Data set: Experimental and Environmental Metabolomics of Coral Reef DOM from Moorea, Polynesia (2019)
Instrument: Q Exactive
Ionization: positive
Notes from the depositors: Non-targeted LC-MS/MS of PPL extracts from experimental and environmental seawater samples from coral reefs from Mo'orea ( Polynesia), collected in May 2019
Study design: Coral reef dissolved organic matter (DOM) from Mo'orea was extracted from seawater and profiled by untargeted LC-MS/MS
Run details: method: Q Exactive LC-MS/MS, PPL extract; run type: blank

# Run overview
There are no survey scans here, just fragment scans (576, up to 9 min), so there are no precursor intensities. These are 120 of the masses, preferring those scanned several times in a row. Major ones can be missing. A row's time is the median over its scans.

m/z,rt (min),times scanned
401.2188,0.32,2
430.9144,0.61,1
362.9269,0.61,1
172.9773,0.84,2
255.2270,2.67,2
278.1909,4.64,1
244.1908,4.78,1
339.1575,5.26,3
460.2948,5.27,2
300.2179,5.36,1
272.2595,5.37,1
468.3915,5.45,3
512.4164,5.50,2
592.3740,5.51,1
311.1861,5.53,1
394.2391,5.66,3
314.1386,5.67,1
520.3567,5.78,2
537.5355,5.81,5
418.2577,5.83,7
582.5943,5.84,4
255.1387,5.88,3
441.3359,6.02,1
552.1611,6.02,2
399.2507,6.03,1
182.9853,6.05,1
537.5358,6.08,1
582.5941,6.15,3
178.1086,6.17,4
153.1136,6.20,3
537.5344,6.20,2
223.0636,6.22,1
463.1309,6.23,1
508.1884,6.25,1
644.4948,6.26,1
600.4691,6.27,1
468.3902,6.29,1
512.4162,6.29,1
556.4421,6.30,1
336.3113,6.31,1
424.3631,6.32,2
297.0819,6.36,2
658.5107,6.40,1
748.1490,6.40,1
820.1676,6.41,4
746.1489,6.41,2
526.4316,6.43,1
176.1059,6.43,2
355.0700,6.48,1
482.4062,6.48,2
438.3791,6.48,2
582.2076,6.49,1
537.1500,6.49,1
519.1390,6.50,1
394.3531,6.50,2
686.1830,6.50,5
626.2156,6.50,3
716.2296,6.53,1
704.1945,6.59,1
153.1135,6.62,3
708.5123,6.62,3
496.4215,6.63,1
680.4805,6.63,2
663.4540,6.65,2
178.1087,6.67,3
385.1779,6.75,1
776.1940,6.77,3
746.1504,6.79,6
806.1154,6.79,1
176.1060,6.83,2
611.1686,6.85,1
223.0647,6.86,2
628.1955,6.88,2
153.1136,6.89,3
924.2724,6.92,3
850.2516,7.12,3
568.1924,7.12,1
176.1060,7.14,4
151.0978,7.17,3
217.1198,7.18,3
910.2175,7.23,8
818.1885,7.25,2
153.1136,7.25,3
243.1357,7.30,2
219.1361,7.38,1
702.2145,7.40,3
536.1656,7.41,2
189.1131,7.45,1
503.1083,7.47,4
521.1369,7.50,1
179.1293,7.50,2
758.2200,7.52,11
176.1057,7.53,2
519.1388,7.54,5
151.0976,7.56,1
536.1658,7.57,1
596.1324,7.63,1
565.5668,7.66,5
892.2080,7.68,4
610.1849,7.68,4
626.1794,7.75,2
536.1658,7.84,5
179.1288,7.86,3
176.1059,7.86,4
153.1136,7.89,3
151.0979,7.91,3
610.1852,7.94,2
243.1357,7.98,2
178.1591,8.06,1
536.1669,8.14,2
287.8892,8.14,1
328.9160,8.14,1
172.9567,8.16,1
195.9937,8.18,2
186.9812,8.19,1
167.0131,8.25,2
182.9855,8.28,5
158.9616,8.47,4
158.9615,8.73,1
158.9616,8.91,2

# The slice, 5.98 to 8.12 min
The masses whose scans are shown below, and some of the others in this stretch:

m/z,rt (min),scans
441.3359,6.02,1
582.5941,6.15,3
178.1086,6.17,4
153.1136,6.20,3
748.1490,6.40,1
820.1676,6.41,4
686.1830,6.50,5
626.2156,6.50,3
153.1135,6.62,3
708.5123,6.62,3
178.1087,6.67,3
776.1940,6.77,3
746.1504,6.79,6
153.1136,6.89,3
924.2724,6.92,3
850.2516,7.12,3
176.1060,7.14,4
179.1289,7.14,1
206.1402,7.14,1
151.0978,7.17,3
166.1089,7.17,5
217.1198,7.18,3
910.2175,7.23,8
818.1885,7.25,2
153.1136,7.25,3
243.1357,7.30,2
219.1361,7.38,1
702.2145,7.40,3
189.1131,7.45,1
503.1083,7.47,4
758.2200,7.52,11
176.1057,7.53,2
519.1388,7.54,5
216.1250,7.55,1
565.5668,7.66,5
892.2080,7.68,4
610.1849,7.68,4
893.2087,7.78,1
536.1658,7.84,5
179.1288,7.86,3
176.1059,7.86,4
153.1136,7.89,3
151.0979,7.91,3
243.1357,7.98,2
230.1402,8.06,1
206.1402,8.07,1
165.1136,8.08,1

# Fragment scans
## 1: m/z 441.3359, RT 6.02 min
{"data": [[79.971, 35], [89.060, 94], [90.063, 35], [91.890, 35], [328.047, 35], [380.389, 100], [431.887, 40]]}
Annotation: Best ion formula, uncertain: C29H45O3+. A better scan would help confirm this.

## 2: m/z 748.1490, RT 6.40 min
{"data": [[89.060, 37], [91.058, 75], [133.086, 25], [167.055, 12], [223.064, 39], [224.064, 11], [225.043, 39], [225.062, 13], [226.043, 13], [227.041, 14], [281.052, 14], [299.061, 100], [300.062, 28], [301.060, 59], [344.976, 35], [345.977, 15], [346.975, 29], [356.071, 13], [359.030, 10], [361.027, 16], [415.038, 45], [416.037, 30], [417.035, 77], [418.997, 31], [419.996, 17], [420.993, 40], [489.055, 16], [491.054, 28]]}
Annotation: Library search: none. No confident formula. By mass alone: 133.086 C6H13O3+, 89.060 C4H9O2+. Often a marker: 133.086 (polyethylene glycol unit), 89.060 (polyethylene glycol unit); isomers are possible.

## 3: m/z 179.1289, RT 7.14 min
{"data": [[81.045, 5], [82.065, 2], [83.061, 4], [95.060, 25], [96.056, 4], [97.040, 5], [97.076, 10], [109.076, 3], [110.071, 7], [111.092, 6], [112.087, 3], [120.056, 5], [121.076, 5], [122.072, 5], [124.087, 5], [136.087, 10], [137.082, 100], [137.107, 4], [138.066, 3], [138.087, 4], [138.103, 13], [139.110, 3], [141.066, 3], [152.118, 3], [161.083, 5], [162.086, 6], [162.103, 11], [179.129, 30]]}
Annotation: Composition C9H15N4+; not identified further. (p = 0.99).
Peak assignments: 81.045 C4H5N2+ (C5H10N2 lost); 83.061 C4H7N2+ (C5H8N2 lost); 95.060 C5H7N2+ (C4H8N2 lost); 97.076 C5H9N2+ (C4H6N2 lost); 110.071 C5H8N3+ (C4H7N lost); 111.092 C6H11N2+ (C3H4N2 lost); 120.056 C6H6N3+ (C3H9N lost); 121.076 C7H9N2+ (C2H6N2 lost); 122.072 C6H8N3+ (C3H7N lost); 124.087 C6H10N3+ (C3H5N lost); 136.087 C7H10N3+ (C2H5N lost); 137.082 C6H9N4+ (C3H6 lost); 137.107 C8H13N2+ (CH2N2 lost); 138.103 C7H12N3+ (C2H3N lost); 162.103 C9H12N3+ (NH3 lost); 179.129 C9H15N4+ precursor

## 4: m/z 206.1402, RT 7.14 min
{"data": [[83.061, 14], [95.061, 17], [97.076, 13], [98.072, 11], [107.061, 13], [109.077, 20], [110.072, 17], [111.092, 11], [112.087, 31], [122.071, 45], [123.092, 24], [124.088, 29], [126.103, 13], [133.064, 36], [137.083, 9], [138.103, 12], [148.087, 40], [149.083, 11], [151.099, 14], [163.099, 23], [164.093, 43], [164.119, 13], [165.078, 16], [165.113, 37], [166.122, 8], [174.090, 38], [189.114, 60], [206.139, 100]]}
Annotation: Composition C10H16N5+; not identified further. Another ion of the same compound would help confirm this. (p = 0.91).
Peak assignments: 83.061 C4H7N2+; 95.061 C5H7N2+; 97.076 C5H9N2+; 98.072 C4H8N3+; 107.061 C6H7N2+ (C4H9N3 lost); 109.077 C6H9N2+ (C4H7N3 lost); 110.072 C5H8N3+ (C5H8N2 lost); 111.092 C6H11N2+ (C4H5N3 lost); 112.087 C5H10N3+ (C5H6N2 lost); 122.071 C6H8N3+ (C4H8N2 lost); 123.092 C7H11N2+ (C3H5N3 lost); 124.088 C6H10N3+ (C4H6N2 lost); 126.103 C6H12N3+ (C4H4N2 lost); 133.064 C7H7N3+•; 137.083 C6H9N4+ (C4H7N lost); 138.103 C7H12N3+ (C3H4N2 lost); 148.087 C8H10N3+ (C2H6N2 lost); 149.083 C7H9N4+ (C3H7N lost); 151.099 C7H11N4+ (C3H5N lost); 163.099 C8H11N4+ (C2H5N lost); 164.093 C7H10N5+ (C3H6 lost); 164.119 C9H14N3+ (CH2N2 lost); 165.113 C8H13N4+ (C2H3N lost); 166.122 C8H14N4+•; 174.090 C9H10N4+•; 189.114 C10H13N4+ (NH3 lost); 206.139 C10H16N5+ precursor

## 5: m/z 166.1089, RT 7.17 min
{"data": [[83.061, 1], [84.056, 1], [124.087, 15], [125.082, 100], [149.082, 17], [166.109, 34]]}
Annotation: Composition C7H12N5+; not identified further. (p = 1.00).
Peak assignments: 124.087 C6H10N3+ (CH2N2 lost); 125.082 C5H9N4+ (C2H3N lost); 149.082 C7H9N4+ (NH3 lost); 166.109 C7H12N5+ precursor

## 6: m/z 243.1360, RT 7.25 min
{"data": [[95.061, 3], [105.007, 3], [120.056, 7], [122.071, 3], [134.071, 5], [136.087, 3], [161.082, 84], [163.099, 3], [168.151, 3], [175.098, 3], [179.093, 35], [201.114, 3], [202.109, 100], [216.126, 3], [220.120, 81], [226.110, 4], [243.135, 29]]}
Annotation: Best ion formula, uncertain: C12H15N6+. Another ion of the same compound would help confirm this. (p = 0.90).
Peak assignments: 120.056 C6H6N3+; 134.071 C7H8N3+; 161.082 C8H9N4+ (C4H6N2 lost); 202.109 C10H12N5+ (C2H3N lost); 243.135 C12H15N6+ precursor

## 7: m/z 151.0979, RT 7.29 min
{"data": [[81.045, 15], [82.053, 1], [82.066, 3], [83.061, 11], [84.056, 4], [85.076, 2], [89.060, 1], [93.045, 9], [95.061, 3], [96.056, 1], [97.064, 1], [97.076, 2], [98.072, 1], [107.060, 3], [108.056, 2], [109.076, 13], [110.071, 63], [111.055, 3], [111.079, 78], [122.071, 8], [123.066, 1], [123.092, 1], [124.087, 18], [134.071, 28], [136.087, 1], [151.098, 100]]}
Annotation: Composition C7H11N4+; not identified further. (p = 0.99).
Peak assignments: 81.045 C4H5N2+ (C3H6N2 lost); 82.066 C5H8N+ (C2H3N3 lost); 83.061 C4H7N2+ (C3H4N2 lost); 84.056 C3H6N3+ (C4H5N lost); 93.045 C5H5N2+ (C2H6N2 lost); 109.076 C6H9N2+ (CH2N2 lost); 110.071 C5H8N3+ (C2H3N lost); 122.071 C6H8N3+ (CH3N lost); 124.087 C6H10N3+ (HCN lost); 134.071 C7H8N3+ (NH3 lost); 151.098 C7H11N4+ precursor

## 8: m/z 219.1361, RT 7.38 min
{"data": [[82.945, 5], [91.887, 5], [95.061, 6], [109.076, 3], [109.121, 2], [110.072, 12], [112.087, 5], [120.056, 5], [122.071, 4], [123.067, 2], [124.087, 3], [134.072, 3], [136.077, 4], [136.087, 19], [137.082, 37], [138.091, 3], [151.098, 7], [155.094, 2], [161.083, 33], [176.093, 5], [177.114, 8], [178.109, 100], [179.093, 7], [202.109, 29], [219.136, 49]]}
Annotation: Composition C10H15N6+; not identified further. (p = 1.00).
Peak assignments: 95.061 C5H7N2+; 110.072 C5H8N3+; 112.087 C5H10N3+; 120.056 C6H6N3+ (C4H9N3 lost); 136.087 C7H10N3+ (C3H5N3 lost); 137.082 C6H9N4+ (C4H6N2 lost); 151.098 C7H11N4+ (C3H4N2 lost); 161.083 C8H9N4+ (C2H6N2 lost); 176.093 C8H10N5+ (C2H5N lost); 178.109 C8H12N5+ (C2H3N lost); 202.109 C10H12N5+ (NH3 lost); 219.136 C10H15N6+ precursor

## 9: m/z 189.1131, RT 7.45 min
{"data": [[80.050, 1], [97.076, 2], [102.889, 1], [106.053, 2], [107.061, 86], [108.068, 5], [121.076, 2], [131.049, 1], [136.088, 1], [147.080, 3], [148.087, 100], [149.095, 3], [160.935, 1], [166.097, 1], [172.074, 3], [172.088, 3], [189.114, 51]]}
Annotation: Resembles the [M+H-H2O]+ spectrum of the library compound (CCc1noc(C2CN=CNC2)n1, m/z 163.0978); the precursor differs by +C2H2. That gives C10H13N4+. The link is tentative.
Peak assignments: 80.050 C5H6N+; 97.076 C5H9N2+ (C5H4N2 lost); 107.061 C6H7N2+ (C4H6N2 lost); 121.076 C7H9N2+ (C3H4N2 lost); 136.088 C7H10N3+ (C3H3N lost); 148.087 C8H10N3+ (C2H3N lost); 189.114 C10H13N4+ precursor

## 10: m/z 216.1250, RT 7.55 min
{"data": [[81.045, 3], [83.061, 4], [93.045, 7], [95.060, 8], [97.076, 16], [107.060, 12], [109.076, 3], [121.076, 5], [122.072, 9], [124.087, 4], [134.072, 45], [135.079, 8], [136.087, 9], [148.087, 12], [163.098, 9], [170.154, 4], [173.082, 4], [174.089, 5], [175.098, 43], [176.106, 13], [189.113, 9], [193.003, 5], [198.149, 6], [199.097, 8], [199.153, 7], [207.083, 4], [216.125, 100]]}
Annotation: Composition C11H14N5+; not identified further. (p = 1.00).
Peak assignments: 81.045 C4H5N2+; 83.061 C4H7N2+; 93.045 C5H5N2+; 95.060 C5H7N2+; 97.076 C5H9N2+; 107.060 C6H7N2+; 109.076 C6H9N2+; 121.076 C7H9N2+ (C4H5N3 lost); 122.072 C6H8N3+ (C5H6N2 lost); 124.087 C6H10N3+ (C5H4N2 lost); 134.072 C7H8N3+ (C4H6N2 lost); 135.079 C7H9N3+•; 136.087 C7H10N3+ (C4H4N2 lost); 148.087 C8H10N3+ (C3H4N2 lost); 163.098 C8H11N4+ (C3H3N lost); 173.082 C9H9N4+ (C2H5N lost); 174.089 C9H10N4+•; 175.098 C9H11N4+ (C2H3N lost); 176.106 C9H12N4+•; 189.113 C10H13N4+ (HCN lost); 199.097 C11H11N4+ (NH3 lost); 216.125 C11H14N5+ precursor

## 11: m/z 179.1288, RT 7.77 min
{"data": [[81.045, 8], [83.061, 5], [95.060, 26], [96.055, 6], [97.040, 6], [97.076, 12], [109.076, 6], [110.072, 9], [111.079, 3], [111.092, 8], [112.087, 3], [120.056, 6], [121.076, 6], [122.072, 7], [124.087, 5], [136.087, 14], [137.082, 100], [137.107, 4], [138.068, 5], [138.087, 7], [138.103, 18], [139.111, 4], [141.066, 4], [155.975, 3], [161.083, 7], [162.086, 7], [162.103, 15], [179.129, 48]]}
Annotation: Composition C9H15N4+; not identified further. (p = 0.99).
Peak assignments: 81.045 C4H5N2+ (C5H10N2 lost); 83.061 C4H7N2+ (C5H8N2 lost); 95.060 C5H7N2+ (C4H8N2 lost); 96.055 C4H6N3+ (C5H9N lost); 97.076 C5H9N2+ (C4H6N2 lost); 109.076 C6H9N2+ (C3H6N2 lost); 110.072 C5H8N3+ (C4H7N lost); 111.092 C6H11N2+ (C3H4N2 lost); 120.056 C6H6N3+ (C3H9N lost); 121.076 C7H9N2+ (C2H6N2 lost); 122.072 C6H8N3+ (C3H7N lost); 124.087 C6H10N3+ (C3H5N lost); 136.087 C7H10N3+ (C2H5N lost); 137.082 C6H9N4+ (C3H6 lost); 137.107 C8H13N2+ (CH2N2 lost); 138.103 C7H12N3+ (C2H3N lost); 162.103 C9H12N3+ (NH3 lost); 179.129 C9H15N4+ precursor

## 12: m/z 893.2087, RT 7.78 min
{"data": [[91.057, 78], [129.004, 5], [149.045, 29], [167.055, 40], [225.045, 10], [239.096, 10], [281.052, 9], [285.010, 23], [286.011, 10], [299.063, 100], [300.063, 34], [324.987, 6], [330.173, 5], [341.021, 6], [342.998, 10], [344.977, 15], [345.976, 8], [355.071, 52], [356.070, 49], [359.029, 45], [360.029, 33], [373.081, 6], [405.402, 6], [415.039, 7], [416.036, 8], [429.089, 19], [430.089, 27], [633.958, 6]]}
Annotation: Likely siloxane background ion. (p = 0.95)

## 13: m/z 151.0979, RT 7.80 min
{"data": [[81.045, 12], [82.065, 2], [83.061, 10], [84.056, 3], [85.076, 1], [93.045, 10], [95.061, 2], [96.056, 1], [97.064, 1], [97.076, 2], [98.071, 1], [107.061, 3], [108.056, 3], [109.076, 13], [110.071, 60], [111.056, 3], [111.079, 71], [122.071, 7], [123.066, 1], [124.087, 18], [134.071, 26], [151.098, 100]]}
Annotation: Composition C7H11N4+; not identified further. (p = 0.99).
Peak assignments: 81.045 C4H5N2+ (C3H6N2 lost); 83.061 C4H7N2+ (C3H4N2 lost); 93.045 C5H5N2+ (C2H6N2 lost); 107.061 C6H7N2+ (CH4N2 lost); 108.056 C5H6N3+ (C2H5N lost); 109.076 C6H9N2+ (CH2N2 lost); 110.071 C5H8N3+ (C2H3N lost); 122.071 C6H8N3+ (CH3N lost); 124.087 C6H10N3+ (HCN lost); 134.071 C7H8N3+ (NH3 lost); 151.098 C7H11N4+ precursor

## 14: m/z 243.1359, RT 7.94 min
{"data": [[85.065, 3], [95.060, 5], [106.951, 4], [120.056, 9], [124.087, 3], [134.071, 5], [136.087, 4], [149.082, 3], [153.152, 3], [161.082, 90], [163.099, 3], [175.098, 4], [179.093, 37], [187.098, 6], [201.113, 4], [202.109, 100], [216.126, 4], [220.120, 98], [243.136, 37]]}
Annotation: Composition C12H15N6+; not identified further. Another ion of the same compound would help confirm this. (p = 0.96).
Peak assignments: 95.060 C5H7N2+; 120.056 C6H6N3+; 134.071 C7H8N3+; 136.087 C7H10N3+; 161.082 C8H9N4+ (C4H6N2 lost); 175.098 C9H11N4+ (C3H4N2 lost); 187.098 C10H11N4+ (C2H4N2 lost); 202.109 C10H12N5+ (C2H3N lost); 243.136 C12H15N6+ precursor

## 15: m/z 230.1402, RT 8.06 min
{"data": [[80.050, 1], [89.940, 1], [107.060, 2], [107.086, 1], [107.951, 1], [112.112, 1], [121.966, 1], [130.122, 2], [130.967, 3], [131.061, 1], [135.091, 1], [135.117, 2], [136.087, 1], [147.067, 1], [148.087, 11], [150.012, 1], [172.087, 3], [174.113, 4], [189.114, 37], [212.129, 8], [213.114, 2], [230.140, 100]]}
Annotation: Composition C12H16N5+; not identified further. (p = 1.00).
Peak assignments: 107.060 C6H7N2+; 148.087 C8H10N3+ (C4H6N2 lost); 172.087 C10H10N3+ (C2H6N2 lost); 189.114 C10H13N4+ (C2H3N lost); 213.114 C12H13N4+ (NH3 lost); 230.140 C12H16N5+ precursor

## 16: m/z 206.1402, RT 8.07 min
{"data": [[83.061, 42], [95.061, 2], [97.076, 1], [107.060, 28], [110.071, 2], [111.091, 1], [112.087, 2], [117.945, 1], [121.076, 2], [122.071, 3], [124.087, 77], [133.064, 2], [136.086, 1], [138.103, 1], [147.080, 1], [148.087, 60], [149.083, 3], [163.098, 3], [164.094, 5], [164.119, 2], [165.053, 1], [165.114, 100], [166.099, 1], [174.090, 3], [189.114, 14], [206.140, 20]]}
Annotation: Composition C10H16N5+; not identified further. (p = 1.00).
Peak assignments: 83.061 C4H7N2+; 107.060 C6H7N2+ (C4H9N3 lost); 124.087 C6H10N3+ (C4H6N2 lost); 148.087 C8H10N3+ (C2H6N2 lost); 164.094 C7H10N5+ (C3H6 lost); 165.114 C8H13N4+ (C2H3N lost); 189.114 C10H13N4+ (NH3 lost); 206.140 C10H16N5+ precursor

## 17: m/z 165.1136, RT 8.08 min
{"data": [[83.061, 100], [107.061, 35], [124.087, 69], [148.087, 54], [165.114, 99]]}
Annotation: Composition C8H13N4+; not identified further. (p = 1.00).
Peak assignments: 83.061 C4H7N2+ (C4H6N2 lost); 107.061 C6H7N2+ (C2H6N2 lost); 124.087 C6H10N3+ (C2H3N lost); 148.087 C8H10N3+ (NH3 lost); 165.114 C8H13N4+ precursor

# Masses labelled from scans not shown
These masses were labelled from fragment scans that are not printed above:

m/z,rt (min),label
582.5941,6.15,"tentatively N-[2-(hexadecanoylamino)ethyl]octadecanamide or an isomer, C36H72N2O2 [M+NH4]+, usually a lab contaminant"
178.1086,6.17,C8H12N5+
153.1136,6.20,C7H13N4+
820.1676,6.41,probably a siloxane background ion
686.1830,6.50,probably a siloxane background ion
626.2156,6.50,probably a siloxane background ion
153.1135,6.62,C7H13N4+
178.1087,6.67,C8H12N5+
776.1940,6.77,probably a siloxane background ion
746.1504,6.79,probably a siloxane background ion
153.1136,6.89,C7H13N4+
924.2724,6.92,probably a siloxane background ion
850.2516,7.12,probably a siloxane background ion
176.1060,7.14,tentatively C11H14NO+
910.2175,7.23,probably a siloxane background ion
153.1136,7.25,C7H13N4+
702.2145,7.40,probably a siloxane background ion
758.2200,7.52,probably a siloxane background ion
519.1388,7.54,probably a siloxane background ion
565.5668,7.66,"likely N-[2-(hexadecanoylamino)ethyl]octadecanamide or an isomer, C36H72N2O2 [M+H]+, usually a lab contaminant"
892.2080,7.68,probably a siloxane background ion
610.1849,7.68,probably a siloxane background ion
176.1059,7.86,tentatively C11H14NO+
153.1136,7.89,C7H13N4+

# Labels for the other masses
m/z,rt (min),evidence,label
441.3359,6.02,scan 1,tentatively C29H45O3+
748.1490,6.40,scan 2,unknown
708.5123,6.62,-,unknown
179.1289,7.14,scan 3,C9H15N4+
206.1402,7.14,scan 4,probably C10H16N5+
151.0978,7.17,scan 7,C7H11N4+
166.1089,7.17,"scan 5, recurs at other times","C7H12N5+ (perhaps background, or a peak's tail)"
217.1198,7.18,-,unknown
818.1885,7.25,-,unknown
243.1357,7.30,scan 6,tentatively C12H15N6+
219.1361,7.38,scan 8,C10H15N6+
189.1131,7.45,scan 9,C10H13N4+
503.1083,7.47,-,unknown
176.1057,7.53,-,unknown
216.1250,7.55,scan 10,C11H14N5+
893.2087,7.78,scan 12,probably a siloxane background ion
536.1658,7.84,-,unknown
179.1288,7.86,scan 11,C9H15N4+
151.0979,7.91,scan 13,C7H11N4+
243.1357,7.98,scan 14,probably C12H15N6+
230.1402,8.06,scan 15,C12H16N5+
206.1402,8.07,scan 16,C10H16N5+
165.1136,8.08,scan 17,C8H13N4+